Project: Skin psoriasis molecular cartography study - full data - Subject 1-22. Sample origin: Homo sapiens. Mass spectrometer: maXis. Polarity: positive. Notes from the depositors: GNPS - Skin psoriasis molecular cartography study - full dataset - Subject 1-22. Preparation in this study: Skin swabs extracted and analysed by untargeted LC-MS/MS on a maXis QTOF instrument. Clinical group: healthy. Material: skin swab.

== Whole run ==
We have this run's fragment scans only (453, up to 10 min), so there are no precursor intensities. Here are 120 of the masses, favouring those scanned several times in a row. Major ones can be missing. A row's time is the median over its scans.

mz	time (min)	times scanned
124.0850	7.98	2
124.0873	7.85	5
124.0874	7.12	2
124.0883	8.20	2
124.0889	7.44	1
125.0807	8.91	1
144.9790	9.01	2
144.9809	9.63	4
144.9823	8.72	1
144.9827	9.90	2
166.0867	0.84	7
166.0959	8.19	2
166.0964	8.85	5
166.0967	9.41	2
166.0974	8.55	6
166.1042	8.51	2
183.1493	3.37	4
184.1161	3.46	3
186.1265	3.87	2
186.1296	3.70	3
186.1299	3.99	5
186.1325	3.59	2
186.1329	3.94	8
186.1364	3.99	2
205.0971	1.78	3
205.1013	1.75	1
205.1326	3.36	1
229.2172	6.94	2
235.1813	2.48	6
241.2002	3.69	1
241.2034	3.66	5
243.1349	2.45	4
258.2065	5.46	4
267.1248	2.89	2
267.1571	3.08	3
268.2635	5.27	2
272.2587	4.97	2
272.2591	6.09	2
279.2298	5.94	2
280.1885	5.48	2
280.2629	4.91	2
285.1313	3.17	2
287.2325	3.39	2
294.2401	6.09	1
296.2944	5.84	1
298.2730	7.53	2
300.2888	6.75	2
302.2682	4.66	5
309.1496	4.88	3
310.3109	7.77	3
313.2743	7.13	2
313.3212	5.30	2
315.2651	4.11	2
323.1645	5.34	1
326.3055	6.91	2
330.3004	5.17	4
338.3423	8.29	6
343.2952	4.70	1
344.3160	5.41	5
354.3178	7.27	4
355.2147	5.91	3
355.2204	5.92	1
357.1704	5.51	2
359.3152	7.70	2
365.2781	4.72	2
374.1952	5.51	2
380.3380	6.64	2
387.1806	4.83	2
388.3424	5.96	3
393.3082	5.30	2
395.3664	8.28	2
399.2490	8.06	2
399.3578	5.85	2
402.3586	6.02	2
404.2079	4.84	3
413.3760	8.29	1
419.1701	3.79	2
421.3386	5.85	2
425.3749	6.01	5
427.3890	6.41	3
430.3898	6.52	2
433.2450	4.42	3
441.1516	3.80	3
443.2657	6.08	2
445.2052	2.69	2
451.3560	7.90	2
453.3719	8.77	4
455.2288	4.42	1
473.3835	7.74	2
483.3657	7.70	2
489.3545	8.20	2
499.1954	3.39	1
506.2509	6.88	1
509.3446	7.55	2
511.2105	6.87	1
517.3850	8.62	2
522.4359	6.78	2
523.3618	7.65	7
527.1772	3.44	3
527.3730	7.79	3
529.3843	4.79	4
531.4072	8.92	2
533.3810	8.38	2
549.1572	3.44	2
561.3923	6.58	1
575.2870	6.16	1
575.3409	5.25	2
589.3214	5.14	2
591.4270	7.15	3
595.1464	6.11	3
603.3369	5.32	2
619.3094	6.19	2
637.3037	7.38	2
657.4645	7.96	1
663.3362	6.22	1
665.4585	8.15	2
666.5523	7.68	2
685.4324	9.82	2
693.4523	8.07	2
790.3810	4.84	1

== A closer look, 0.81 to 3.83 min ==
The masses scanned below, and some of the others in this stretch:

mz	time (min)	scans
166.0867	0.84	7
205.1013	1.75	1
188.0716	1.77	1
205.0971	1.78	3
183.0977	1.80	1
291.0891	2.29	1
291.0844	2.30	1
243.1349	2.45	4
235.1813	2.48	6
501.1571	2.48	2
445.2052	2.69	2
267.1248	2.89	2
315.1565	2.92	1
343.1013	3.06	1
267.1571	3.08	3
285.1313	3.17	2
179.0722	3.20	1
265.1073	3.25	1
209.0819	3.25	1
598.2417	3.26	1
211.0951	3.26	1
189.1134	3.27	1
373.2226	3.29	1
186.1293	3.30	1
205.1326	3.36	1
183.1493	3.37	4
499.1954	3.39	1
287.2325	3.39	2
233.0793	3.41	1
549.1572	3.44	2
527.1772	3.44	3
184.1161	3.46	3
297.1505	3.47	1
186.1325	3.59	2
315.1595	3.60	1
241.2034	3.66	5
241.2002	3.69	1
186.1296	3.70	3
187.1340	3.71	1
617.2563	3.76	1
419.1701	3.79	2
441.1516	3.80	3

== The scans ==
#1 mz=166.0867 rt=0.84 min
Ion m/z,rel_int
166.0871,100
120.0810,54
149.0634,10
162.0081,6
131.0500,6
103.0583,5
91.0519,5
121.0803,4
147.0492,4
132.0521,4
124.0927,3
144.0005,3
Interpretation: Ion formula C9H12NO2+; adduct and structure open. This scan alone may not settle the call.
Peak formulas, by exact mass: 120.0810 C8H10N+ (CH2O2 lost); 131.0500 C9H7O+ (H2O + NH3 lost); 166.0871 precursor

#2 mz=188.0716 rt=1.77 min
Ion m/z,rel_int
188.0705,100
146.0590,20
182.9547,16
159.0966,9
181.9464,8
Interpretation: Tentative composition C11H10NO2+.

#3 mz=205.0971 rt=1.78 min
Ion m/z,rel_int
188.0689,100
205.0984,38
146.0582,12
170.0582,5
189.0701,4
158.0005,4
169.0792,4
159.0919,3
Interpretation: Ion formula C11H13N2O2+; adduct and structure open. This scan alone may not settle the call.

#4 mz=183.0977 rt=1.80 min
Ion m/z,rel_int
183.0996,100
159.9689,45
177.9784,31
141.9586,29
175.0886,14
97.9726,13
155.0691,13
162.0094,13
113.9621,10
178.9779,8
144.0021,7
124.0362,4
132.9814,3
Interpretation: Reads as inorganic or metal-containing ion.

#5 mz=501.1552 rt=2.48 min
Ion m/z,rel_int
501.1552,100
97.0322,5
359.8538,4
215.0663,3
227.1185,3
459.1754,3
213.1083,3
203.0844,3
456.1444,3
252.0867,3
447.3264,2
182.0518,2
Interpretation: Ion formula C20H30NaO13+; adduct and structure open. Another ion of the same compound would help confirm this.

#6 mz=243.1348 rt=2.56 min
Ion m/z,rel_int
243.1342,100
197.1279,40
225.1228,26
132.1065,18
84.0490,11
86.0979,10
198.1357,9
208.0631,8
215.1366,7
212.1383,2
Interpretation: Ion C11H19N2O4+, likely [M+H]+ of C11H18N2O4; structure open. Class: Carboxylic acids and derivatives. This scan alone may not settle the call.
Ranked candidates for C11H18N2O4 [M+H]+: Pyroglutamylleucine, CC(C)CC(NC(=O)C1CCC(=O)N1)C(=O)O (0.31); PyroglutamylIsoleucine, CCC(C)C(NC(=O)C1CCC(=O)N1)C(=O)O (0.26); 2-[(5-oxopyrrolidine-2-carbonyl)amino]hexanoic acid, CCCCC(NC(=O)C1CCC(=O)N1)C(=O)O (0.09); none of these (0.34)
Peak formulas, by exact mass: 197.1279 C10H17N2O2+ (CH2O2 lost); 225.1228 C11H17N2O3+ (H2O lost); 243.1342 precursor

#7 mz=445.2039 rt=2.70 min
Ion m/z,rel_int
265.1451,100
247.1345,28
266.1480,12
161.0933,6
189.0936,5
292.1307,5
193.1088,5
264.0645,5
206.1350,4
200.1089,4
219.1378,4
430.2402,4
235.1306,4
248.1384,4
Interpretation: Ion C21H33O10+, likely [M+H]+ of C21H32O10; structure open. This scan alone may not settle the call.
Ranked candidates for C21H32O10 [M+H]+: dihydrophaseic acid 4-O-glucoside, CC(C=CC1(O)C2(C)COC1(C)CC(OC1OC(CO)C(O)C(O)C1O)C2)=CC(=O)O (0.35); none of these (0.65)
Peak formulas, by exact mass: 219.1378 C14H19O2+; 247.1345 C15H19O3+; 265.1451 C15H21O4+

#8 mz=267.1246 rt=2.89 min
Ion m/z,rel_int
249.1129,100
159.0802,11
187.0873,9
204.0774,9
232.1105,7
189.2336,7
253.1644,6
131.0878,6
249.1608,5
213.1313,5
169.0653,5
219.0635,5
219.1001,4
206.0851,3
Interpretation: Tentative composition C14H19O5+. This scan alone may not settle the call.
Peak formulas, by exact mass: 159.0802 C11H11O+; 169.0653 C12H9O+; 219.0635 C12H11O4+; 219.1001 C13H15O3+ (CH4O2 lost); 249.1129 C14H17O4+ (H2O lost)

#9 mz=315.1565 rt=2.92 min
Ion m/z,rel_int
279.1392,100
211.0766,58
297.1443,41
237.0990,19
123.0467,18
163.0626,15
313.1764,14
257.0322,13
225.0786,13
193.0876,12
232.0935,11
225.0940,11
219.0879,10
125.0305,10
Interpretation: Ion formula C19H23O4+; adduct and structure open. This scan alone may not settle the call.

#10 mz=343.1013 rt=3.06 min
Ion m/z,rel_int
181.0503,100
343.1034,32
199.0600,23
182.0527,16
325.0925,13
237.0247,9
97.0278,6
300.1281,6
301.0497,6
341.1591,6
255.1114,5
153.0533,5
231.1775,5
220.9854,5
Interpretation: Tentative composition C15H19O9+.
Peak formulas, by exact mass: 97.0278 C5H5O2+; 153.0533 C8H9O3+; 181.0503 C9H9O4+; 199.0600 C9H11O5+; 237.0247 C7H9O9+; 325.0925 C15H17O8+ (H2O lost); 343.1034 precursor

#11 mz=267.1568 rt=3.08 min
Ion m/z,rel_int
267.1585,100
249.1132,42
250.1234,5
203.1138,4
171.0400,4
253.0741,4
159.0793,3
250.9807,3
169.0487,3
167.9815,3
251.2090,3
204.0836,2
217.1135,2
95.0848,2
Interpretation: Tentative composition C15H23O4+. This scan alone may not settle the call.

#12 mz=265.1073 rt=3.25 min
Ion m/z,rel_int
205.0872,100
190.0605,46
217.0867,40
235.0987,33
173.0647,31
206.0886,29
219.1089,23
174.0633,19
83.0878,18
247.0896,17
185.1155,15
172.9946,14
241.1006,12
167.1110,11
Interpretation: Ion formula C14H17O5+; adduct and structure open. This scan alone may not settle the call.

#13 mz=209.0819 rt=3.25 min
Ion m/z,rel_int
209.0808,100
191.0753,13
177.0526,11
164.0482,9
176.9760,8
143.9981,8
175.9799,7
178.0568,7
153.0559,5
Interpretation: Ion formula C11H13O4+; adduct and structure open. This scan alone may not settle the call.

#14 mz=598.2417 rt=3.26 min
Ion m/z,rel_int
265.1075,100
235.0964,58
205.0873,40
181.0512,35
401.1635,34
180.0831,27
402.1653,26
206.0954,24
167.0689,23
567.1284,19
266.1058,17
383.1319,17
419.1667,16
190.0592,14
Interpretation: Formula candidates: C27H40N3O10S+, score 0.10.

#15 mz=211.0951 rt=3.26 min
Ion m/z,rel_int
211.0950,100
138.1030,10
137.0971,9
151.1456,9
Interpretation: Tentative composition C9H16NaO4+. This scan alone may not settle the call.
Peak formulas, by exact mass: 137.0971 C9H13O+; 211.0950 precursor

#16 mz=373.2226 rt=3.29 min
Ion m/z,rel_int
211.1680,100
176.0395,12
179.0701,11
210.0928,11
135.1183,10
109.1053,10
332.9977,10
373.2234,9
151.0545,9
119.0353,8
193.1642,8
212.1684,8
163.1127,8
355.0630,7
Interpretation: Ion C19H33O7+, likely [M+H]+ of C19H32O7; structure open.
Ranked candidates for C19H32O7 [M+H]+: Megastigm-5-en-4-one 9-glucoside, CC1=C(CCC(C)OC2OC(CO)C(O)C(O)C2O)C(C)(C)CCC1=O (0.09); CC1=CC(=O)CC(C)(C)C1CCC(C)OC1OC(CO)C(O)C(O)C1O (0.04); none of these (0.87)
Peak formulas, by exact mass: 151.0545 C12H7+; 163.1127 C11H15O+; 179.0701 C10H11O3+; 211.1680 C13H23O2+; 373.2234 precursor

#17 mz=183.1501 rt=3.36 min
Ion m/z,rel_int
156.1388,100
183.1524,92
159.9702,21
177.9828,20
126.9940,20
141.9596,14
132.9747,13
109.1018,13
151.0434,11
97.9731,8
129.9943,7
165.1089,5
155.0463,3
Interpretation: Losses from the precursor: HCN to 156.1388. Fragments with one fitting formula: 156.1388 C9H18NO+, 109.1018 C8H13+. Formula candidates: C10H19N2O+, score 0.12.

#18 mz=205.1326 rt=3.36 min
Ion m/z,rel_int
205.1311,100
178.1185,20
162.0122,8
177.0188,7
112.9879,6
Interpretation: Tentative composition C10H18N2NaO+. This scan alone may not settle the call.

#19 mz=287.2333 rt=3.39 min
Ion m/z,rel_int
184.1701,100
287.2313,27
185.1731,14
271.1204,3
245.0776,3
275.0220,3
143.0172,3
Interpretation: Tentative composition C15H31N2O3+. This scan alone may not settle the call.
Peak formulas, by exact mass: 184.1701 C11H22NO+; 287.2313 precursor

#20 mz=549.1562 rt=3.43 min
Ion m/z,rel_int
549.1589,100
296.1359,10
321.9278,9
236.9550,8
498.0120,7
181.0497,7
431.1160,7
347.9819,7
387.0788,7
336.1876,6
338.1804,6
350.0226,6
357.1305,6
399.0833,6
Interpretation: Tentative composition C24H30NaO13+. This scan alone may not settle the call.

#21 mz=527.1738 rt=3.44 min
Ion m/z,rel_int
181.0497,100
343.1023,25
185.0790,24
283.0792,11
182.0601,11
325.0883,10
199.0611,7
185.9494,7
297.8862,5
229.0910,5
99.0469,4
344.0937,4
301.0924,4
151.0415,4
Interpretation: Ion C24H31O13+, likely [M+H]+ of C24H30O13; structure open. Class: Tannins.
Ranked candidates for C24H30O13 [M+H]+: COc1cc(C(=O)OCC2OC(Oc3cc(OC)c(OC)c(OC)c3)C(O)C(O)C2O)cc(OC)c1O (0.21); COc1cc(OC)c(OC2OC(COC(=O)c3cc(OC)c(O)c(OC)c3)C(O)C(O)C2O)c(OC)c1 (in silico) (0.03); none of these (0.76)
Peak formulas, by exact mass: 181.0497 C9H9O4+; 199.0611 C9H11O5+; 229.0910 C7H17O8+; 283.0792 C13H15O7+; 301.0924 C13H17O8+; 343.1023 C15H19O9+

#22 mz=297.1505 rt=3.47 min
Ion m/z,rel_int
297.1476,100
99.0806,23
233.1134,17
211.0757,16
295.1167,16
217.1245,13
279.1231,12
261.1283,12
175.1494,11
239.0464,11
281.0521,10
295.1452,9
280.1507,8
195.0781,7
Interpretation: Ion formula C19H21O3+; adduct and structure open. This scan alone may not settle the call.

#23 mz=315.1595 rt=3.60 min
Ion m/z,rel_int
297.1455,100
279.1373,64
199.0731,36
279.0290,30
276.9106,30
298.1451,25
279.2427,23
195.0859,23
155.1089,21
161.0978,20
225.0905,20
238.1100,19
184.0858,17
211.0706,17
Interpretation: Ion C19H23O4+, likely [M+H]+ of C19H22O4; structure open. Much of the strong signal is not assigned to this ion.

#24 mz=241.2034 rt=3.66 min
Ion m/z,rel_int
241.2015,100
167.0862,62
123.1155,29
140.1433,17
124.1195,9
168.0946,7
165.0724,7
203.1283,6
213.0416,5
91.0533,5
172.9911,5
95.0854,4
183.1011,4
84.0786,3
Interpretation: Fragments with one fitting formula: 140.1433 C9H18N+.

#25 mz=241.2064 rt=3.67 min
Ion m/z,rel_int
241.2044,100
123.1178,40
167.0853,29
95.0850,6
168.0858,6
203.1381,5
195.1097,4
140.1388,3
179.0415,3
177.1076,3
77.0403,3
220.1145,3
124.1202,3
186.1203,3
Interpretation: Unknown.

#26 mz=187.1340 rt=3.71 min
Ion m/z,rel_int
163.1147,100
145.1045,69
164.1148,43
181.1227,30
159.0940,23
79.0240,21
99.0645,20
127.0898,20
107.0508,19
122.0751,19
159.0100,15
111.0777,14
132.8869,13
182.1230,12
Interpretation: Tentative composition C10H19O3+. This scan alone may not settle the call. Much of the strong signal is not assigned to this ion.

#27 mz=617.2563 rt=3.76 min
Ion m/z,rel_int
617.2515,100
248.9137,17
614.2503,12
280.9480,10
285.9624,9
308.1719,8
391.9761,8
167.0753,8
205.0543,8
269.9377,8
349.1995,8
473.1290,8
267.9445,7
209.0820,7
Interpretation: Tentative composition C30H42NaO12+. This scan alone may not settle the call.

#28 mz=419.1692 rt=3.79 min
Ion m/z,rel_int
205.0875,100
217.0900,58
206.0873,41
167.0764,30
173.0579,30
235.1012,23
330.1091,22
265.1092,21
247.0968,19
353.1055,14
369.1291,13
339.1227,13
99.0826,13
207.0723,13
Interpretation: Ion formula C22H27O8+; adduct and structure open. This scan alone may not settle the call. Much of the strong signal is not assigned to this ion.

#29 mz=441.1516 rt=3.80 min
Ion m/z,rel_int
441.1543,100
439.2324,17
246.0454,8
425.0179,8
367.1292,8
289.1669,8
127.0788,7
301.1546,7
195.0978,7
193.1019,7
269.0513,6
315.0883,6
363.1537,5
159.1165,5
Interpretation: Tentative composition C22H26NaO8+. This scan alone may not settle the call.

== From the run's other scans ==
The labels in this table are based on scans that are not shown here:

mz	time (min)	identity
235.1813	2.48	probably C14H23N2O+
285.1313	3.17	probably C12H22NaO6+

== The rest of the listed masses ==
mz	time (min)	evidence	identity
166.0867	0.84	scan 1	probably C9H12NO2+
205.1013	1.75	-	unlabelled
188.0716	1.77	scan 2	tentatively C11H10NO2+
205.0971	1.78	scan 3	probably C11H13N2O2+
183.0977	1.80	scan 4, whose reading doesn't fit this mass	unlabelled
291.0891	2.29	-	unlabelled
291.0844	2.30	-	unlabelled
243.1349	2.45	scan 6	probably C11H18N2O4 [M+H]+
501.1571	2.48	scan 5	probably C20H30NaO13+
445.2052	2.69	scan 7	probably C21H32O10 [M+H]+
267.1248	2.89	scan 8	tentatively C14H19O5+
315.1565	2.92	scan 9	probably C19H23O4+
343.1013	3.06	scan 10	tentatively C15H19O9+
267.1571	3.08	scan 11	tentatively C15H23O4+
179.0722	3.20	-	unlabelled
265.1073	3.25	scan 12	probably C14H17O5+
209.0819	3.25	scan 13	probably C11H13O4+
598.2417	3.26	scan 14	unlabelled
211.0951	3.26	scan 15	tentatively C9H16NaO4+
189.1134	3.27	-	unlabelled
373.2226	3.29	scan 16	probably C19H32O7 [M+H]+
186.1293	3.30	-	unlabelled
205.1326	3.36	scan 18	tentatively C10H18N2NaO+
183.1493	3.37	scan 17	unlabelled
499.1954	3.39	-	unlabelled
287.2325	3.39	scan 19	tentatively C15H31N2O3+
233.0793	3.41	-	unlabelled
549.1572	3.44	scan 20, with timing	probably [M+Na]+ of the molecule that gives 527.1772 (C24H30O13)
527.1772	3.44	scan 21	probably C24H30O13 [M+H]+
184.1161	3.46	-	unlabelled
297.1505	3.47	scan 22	probably C19H21O3+
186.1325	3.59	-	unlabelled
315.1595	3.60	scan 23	probably C19H22O4 [M+H]+ (the spectrum may be mixed)
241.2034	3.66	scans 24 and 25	unlabelled
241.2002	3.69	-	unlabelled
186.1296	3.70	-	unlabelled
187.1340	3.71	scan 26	tentatively C10H19O3+ (the spectrum may be mixed)
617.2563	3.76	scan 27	tentatively C30H42NaO12+
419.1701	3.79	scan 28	probably C22H27O8+ (the spectrum may be mixed)
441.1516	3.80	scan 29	tentatively C22H26NaO8+

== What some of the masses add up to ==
- At 3.44 min, 2 masses probably come from one molecule, C24H30O13: 527.1772 [M+H]+ and 549.1572 [M+Na]+.